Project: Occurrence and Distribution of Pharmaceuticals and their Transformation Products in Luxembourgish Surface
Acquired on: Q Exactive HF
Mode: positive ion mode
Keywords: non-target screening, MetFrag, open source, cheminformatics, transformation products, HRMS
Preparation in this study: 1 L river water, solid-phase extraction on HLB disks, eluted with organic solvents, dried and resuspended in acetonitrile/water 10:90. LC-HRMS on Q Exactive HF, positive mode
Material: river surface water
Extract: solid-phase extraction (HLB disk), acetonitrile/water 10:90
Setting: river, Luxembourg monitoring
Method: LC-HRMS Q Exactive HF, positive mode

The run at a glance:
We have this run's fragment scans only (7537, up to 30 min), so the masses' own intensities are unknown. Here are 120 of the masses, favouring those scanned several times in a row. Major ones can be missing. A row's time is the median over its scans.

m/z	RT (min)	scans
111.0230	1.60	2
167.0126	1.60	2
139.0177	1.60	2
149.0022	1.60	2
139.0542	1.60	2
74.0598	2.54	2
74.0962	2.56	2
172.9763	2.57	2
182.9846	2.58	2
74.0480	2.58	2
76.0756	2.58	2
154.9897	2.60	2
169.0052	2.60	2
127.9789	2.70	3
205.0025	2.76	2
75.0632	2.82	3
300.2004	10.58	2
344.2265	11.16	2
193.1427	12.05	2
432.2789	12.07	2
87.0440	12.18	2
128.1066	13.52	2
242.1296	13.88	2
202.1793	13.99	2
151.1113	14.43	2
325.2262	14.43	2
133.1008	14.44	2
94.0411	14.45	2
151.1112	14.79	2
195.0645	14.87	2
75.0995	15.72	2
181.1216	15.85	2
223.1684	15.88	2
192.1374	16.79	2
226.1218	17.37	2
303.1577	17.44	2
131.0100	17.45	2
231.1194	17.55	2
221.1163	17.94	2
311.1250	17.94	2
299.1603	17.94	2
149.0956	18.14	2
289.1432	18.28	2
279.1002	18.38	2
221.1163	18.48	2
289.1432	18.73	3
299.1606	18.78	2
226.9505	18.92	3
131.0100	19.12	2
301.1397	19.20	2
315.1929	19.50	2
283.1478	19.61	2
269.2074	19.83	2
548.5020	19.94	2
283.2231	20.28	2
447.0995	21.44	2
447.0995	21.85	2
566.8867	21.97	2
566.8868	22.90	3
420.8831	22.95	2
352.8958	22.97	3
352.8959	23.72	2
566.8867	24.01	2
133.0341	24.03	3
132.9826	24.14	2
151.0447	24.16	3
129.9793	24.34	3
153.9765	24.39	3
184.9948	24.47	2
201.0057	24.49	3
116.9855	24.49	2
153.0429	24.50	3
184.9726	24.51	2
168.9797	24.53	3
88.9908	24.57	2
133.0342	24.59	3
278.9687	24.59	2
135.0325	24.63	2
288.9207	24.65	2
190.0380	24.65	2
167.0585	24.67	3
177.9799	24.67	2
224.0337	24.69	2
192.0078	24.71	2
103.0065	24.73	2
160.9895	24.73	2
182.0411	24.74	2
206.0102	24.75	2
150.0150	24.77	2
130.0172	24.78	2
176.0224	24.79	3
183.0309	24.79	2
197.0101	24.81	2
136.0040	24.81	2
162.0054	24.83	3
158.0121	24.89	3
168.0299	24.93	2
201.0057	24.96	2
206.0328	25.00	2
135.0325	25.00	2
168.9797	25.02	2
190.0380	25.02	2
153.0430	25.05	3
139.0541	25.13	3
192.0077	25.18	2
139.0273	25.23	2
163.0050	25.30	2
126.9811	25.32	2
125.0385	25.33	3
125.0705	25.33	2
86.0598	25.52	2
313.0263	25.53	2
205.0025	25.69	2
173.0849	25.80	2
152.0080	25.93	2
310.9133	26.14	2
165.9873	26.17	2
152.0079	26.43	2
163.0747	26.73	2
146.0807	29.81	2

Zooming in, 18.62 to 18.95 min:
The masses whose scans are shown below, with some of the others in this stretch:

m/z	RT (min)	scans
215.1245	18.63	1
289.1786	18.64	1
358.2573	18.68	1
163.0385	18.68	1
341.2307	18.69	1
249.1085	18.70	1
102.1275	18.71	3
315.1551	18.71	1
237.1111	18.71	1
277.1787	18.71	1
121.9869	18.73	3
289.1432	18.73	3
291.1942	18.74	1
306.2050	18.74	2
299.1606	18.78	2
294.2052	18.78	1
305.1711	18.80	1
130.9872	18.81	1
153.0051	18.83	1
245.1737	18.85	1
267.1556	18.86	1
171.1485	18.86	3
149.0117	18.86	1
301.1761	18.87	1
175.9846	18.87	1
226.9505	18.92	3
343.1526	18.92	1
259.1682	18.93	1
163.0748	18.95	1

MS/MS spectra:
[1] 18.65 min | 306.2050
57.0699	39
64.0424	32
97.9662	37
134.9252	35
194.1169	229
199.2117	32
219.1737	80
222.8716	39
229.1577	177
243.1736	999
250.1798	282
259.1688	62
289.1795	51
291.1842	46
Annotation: Tentative composition C18H28NO3+. Estimated probability 0.83.
Peak assignments:
  289.1795 C18H25O3+ (loss of NH3)
  259.1688 C17H23O2+ (loss of CH5NO)
  250.1798 C15H24NO2+ (loss of C3H4O)
  243.1736 C17H23O+ (loss of CH5NO2)
  229.1577 C16H21O+ (loss of C2H7NO2)
  219.1737 C15H23O+ (loss of C3H5NO2)
  194.1169 C11H16NO2+

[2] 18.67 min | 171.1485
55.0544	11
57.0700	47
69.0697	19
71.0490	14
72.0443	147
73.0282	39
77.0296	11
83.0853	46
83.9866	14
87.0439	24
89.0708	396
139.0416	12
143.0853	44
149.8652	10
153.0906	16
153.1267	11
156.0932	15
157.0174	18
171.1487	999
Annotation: [M+H]+ of C9H18N2O; a weak lead is 3-Cyclohexyl-1,1-dimethylurea, CN(C)C(=O)NC1CCCCC1 or something close to it. Estimated probability 0.58.
Peak assignments:
  171.1487 C9H19N2O+ precursor
  89.0708 C3H9N2O+ (loss of C6H10)
  83.0853 C6H11+ (loss of C3H8N2O)
  72.0443 C3H6NO+ (loss of C6H13N)
  69.0697 C5H9+
  57.0700 C4H9+
Structure candidates for C9H18N2O [M+H]+, most likely first:
  3-Cyclohexyl-1,1-dimethylurea, CN(C)C(=O)NC1CCCCC1, p=25%
  none of these, p=75%

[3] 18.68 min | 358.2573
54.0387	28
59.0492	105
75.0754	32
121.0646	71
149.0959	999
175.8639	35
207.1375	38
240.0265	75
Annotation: Tentative composition C19H36NO5+. A better scan would help confirm this. Estimated probability 0.71.
Peak assignments:
  149.0959 C10H13O+
  121.0646 C8H9O+
  59.0492 C3H7O+

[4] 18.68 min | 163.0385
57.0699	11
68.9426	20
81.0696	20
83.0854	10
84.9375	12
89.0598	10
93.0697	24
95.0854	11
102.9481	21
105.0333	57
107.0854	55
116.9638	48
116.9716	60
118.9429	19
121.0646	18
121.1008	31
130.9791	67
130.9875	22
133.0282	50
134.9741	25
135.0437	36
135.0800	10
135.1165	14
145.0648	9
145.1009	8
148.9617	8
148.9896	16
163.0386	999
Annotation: Tentative composition C9H7O3+.

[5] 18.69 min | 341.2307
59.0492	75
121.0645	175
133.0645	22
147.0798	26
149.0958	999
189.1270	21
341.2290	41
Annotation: Tentative composition C19H33O5+. Estimated probability 0.69.
Peak assignments:
  341.2290 C19H33O5+ precursor
  149.0958 C10H13O+
  121.0645 C8H9O+
  59.0492 C3H7O+

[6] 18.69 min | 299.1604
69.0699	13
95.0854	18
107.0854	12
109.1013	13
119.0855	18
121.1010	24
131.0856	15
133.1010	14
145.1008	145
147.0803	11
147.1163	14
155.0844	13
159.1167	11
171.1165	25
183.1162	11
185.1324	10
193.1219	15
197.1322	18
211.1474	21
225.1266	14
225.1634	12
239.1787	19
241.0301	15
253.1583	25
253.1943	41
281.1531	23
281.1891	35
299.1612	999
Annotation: Tentative composition C17H24NaO3+. Another ion of the same compound would help confirm this. Estimated probability 0.82.
Peak assignments:
  299.1612 C17H24NaO3+ precursor
  225.1634 C17H21+
  225.1266 C16H17O+
  211.1474 C16H19+
  197.1322 C15H17+
  193.1219 C12H17O2+
  185.1324 C14H17+
  183.1162 C14H15+
  171.1165 C13H15+
  159.1167 C12H15+
  155.0844 C12H11+
  147.1163 C11H15+
  147.0803 C10H11O+
  145.1008 C11H13+
  133.1010 C10H13+
  131.0856 C10H11+
  121.1010 C9H13+
  119.0855 C9H11+
  109.1013 C8H13+
  107.0854 C8H11+
  95.0854 C7H11+
  69.0699 C5H9+

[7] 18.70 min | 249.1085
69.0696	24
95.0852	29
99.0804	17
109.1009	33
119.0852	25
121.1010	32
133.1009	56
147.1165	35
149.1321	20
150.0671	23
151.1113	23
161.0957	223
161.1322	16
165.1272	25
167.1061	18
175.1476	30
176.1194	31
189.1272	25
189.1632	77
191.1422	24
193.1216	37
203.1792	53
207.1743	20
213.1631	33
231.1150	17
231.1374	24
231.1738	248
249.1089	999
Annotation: Tentative composition C12H18NaO4+. Another ion of the same compound would help confirm this. Estimated probability 0.72.
Peak assignments:
  249.1089 C12H18NaO4+ precursor
  167.1061 C10H15O2+ (loss of C2H3NaO2)
  165.1272 C11H17O+ (loss of CHNaO3)
  161.0957 C11H13O+
  151.1113 C10H15O+ (loss of C2H3NaO3)
  147.1165 C11H15+
  133.1009 C10H13+
  121.1010 C9H13+
  119.0852 C9H11+
  109.1009 C8H13+
  99.0804 C6H11O+
  95.0852 C7H11+
  69.0696 C5H9+

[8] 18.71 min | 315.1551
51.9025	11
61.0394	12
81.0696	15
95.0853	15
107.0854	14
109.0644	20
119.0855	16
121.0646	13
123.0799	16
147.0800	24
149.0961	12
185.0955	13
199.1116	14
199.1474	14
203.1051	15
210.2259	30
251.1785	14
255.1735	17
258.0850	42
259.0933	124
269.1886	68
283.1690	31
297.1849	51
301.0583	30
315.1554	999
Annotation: Tentative composition C17H24NaO4+. A better scan would help confirm this. Estimated probability 0.70.
Peak assignments:
  315.1554 C17H24NaO4+ precursor
  259.0933 C13H16NaO4+ (loss of C4H8)
  258.0850 C13H15NaO4+•
  199.1474 C15H19+
  199.1116 C14H15O+
  185.0955 C13H13O+
  149.0961 C10H13O+
  147.0800 C10H11O+
  123.0799 C8H11O+
  121.0646 C8H9O+
  119.0855 C9H11+
  109.0644 C7H9O+
  107.0854 C8H11+
  95.0853 C7H11+
  81.0696 C6H9+

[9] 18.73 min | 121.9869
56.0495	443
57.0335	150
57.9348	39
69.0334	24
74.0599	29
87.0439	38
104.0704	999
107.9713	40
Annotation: Likely inorganic or metal-containing ion. A better scan would help confirm this. Estimated probability 0.78.

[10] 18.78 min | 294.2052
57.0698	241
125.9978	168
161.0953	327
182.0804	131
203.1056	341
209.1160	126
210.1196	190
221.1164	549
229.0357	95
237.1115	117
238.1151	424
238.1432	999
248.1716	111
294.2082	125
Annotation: Tentative composition C17H28NO3+. Estimated probability 0.51.
Peak assignments:
  294.2082 C17H28NO3+ precursor
  238.1432 C13H20NO3+ (loss of C4H8)
  221.1164 C13H17O3+ (loss of C4H11N)
  209.1160 C12H17O3+ (loss of C5H11N)
  182.0804 C9H12NO3+
  161.0953 C11H13O+
  57.0698 C4H9+

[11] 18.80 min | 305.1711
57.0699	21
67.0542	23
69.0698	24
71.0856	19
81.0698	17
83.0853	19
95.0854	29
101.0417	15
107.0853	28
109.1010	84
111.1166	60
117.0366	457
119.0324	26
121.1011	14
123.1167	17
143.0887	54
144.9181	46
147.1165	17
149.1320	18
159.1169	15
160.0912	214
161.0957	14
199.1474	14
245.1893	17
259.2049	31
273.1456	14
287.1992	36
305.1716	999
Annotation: Tentative composition C16H26NaO4+.

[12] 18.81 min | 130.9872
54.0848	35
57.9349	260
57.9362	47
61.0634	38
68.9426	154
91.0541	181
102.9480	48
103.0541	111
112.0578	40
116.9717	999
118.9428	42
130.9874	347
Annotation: Likely inorganic or metal-containing ion. Estimated probability 0.80.

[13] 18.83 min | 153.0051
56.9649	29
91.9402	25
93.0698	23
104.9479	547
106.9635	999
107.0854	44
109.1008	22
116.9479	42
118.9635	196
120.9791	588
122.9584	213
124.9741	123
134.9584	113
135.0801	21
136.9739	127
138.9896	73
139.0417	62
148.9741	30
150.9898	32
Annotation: Likely inorganic or metal-containing ion. Estimated probability 0.80.

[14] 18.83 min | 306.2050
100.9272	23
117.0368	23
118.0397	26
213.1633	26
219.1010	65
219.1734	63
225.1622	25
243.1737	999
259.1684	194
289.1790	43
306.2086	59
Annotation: Ion C18H28NO3+, likely [M+NH4]+ of C18H24O3; structure open. Estimated probability 0.74.
Peak assignments:
  306.2086 C18H28NO3+ precursor
  289.1790 C18H25O3+ (loss of NH3)
  259.1684 C17H23O2+ (loss of CH5NO)
  243.1737 C17H23O+ (loss of CH5NO2)
  219.1734 C15H23O+ (loss of C3H5NO2)
  219.1010 C13H15O3+ (loss of C5H13N)

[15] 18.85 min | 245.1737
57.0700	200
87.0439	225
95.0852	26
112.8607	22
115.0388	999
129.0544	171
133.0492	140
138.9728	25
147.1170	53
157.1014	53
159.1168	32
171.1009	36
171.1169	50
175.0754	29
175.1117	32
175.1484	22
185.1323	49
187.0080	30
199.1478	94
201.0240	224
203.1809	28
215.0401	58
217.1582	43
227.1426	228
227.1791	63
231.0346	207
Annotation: Ion C13H25O4+, likely [M+H]+ of C13H24O4; structure open. Estimated probability 0.75. Likely class: Fatty Acyls. A better scan would help confirm this.
Peak assignments:
  157.1014 C12H13+
  147.1170 C11H15+
  133.0492 C5H9O4+
  129.0544 C6H9O3+
  115.0388 C5H7O3+
  87.0439 C4H7O2+
  57.0700 C4H9+

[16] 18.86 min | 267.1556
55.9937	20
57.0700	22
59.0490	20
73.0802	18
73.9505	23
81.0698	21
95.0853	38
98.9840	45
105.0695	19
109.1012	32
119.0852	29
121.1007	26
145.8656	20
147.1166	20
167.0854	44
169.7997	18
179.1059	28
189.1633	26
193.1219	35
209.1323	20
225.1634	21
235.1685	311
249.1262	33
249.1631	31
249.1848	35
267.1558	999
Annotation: Tentative composition C13H24NaO4+. Another ion of the same compound would help confirm this.

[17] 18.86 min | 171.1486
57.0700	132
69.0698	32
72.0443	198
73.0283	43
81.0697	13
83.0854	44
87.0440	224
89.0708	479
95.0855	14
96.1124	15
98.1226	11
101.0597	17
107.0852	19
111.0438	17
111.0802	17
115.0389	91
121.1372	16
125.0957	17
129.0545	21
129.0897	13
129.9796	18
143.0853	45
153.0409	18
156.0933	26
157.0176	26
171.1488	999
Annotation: [M+H]+ of C9H18N2O; a weak lead is 3-Cyclohexyl-1,1-dimethylurea, CN(C)C(=O)NC1CCCCC1 or something close to it. Estimated probability 0.57.
Peak assignments:
  171.1488 C9H19N2O+ precursor
  89.0708 C3H9N2O+ (loss of C6H10)
  83.0854 C6H11+ (loss of C3H8N2O)
  72.0443 C3H6NO+ (loss of C6H13N)
  69.0698 C5H9+
  57.0700 C4H9+
Structure candidates for C9H18N2O [M+H]+, most likely first:
  3-Cyclohexyl-1,1-dimethylurea, CN(C)C(=O)NC1CCCCC1, p=25%
  none of these, p=75%

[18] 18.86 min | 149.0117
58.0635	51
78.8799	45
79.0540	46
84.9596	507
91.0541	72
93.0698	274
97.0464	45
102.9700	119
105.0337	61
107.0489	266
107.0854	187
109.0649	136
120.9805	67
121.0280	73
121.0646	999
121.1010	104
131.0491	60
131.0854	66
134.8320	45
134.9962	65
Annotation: Precursor loses C2H6O to 102.9700.

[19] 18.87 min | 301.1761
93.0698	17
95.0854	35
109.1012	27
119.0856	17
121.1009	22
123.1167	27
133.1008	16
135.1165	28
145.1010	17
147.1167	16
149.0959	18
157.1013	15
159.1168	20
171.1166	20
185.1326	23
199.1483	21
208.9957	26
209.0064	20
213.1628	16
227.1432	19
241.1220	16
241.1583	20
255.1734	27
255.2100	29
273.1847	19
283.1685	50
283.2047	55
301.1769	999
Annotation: By mass alone: 159.1168 C12H15+, 149.0959 C10H13O+, 147.1167 C11H15+, 145.1010 C11H13+, 135.1165 C10H15+, 133.1008 C10H13+, 123.1167 C9H15+, 121.1009 C9H13+, 119.0856 C9H11+, 109.1012 C8H13+, 95.0854 C7H11+, 93.0698 C7H9+.

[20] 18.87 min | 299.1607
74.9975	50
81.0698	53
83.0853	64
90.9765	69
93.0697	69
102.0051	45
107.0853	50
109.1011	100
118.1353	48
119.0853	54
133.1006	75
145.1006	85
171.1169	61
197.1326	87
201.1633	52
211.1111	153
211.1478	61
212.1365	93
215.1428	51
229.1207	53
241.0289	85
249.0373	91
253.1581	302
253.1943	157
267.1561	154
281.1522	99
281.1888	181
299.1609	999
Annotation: Ion formula C17H24NaO3+; adduct and structure open. Another ion of the same compound would help confirm this.

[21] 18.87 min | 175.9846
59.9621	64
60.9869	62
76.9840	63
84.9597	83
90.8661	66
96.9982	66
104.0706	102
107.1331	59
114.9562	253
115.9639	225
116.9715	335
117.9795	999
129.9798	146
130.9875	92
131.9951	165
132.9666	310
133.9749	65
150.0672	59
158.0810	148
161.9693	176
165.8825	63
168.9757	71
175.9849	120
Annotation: Likely inorganic or metal-containing ion. Estimated probability 0.80.

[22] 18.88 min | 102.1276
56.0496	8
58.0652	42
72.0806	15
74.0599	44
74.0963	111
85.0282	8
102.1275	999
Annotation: [M+H]+ of C6H15N, probably Triethylamine, CCN(CC)CC. Estimated probability 0.76. Likely class: Organonitrogen compounds.
Peak assignments:
  102.1275 C6H16N+ precursor
  74.0963 C4H12N+ (loss of C2H4)
  72.0806 C4H10N+ (loss of C2H6)
  58.0652 C3H8N+ (loss of C3H8)
Structure candidates for C6H15N [M+H]+, most likely first:
  Triethylamine, CCN(CC)CC, p=76%
  none of these, p=24%

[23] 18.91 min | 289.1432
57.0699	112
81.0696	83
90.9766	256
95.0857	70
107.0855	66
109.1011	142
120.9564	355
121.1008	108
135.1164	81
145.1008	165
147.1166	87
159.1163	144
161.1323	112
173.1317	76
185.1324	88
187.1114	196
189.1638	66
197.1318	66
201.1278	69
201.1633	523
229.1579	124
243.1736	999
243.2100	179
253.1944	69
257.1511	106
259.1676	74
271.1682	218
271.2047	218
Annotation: By mass alone: 173.1317 C13H17+, 161.1323 C12H17+, 159.1163 C12H15+, 147.1166 C11H15+, 145.1008 C11H13+, 135.1164 C10H15+, 121.1008 C9H13+, 109.1011 C8H13+, 107.0855 C8H11+, 95.0857 C7H11+, 81.0696 C6H9+, 57.0699 C4H9+.

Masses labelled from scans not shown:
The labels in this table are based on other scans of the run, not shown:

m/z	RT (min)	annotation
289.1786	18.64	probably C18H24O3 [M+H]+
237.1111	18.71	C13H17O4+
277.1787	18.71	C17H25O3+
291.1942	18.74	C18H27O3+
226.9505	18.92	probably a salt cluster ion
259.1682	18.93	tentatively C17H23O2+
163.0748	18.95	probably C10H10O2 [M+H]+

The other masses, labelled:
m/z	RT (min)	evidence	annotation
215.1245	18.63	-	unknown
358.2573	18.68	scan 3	tentatively C19H36NO5+
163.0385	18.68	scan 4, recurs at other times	tentatively C9H7O3+ (perhaps background, or a peak's tail)
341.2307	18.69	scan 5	tentatively C19H33O5+
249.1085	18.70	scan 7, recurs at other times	tentatively C12H18NaO4+ (perhaps background, or a peak's tail)
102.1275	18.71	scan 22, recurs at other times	likely Triethylamine, C6H15N [M+H]+, usually a lab contaminant (perhaps background, or a peak's tail)
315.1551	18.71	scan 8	tentatively C17H24NaO4+
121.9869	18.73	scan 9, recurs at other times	probably an inorganic or metal-containing ion (perhaps background, or a peak's tail)
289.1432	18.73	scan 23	unknown
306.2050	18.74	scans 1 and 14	probably C18H24O3 [M+NH4]+
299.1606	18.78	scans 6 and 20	tentatively C17H24NaO3+
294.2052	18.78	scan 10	tentatively C17H28NO3+
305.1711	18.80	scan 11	tentatively C16H26NaO4+
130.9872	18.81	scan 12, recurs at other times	probably an inorganic or metal-containing ion (perhaps background, or a peak's tail)
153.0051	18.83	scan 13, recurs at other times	probably an inorganic or metal-containing ion (perhaps background, or a peak's tail)
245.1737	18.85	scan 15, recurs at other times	probably C13H24O4 [M+H]+ (perhaps background, or a peak's tail)
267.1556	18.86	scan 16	tentatively C13H24NaO4+
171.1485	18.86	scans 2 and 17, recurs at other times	tentatively 3-Cyclohexyl-1,1-dimethylurea or an isomer, C9H18N2O [M+H]+ (perhaps background, or a peak's tail)
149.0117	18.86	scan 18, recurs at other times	unknown (perhaps background, or a peak's tail)
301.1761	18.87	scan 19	unknown
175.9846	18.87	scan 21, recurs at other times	probably an inorganic or metal-containing ion (perhaps background, or a peak's tail)
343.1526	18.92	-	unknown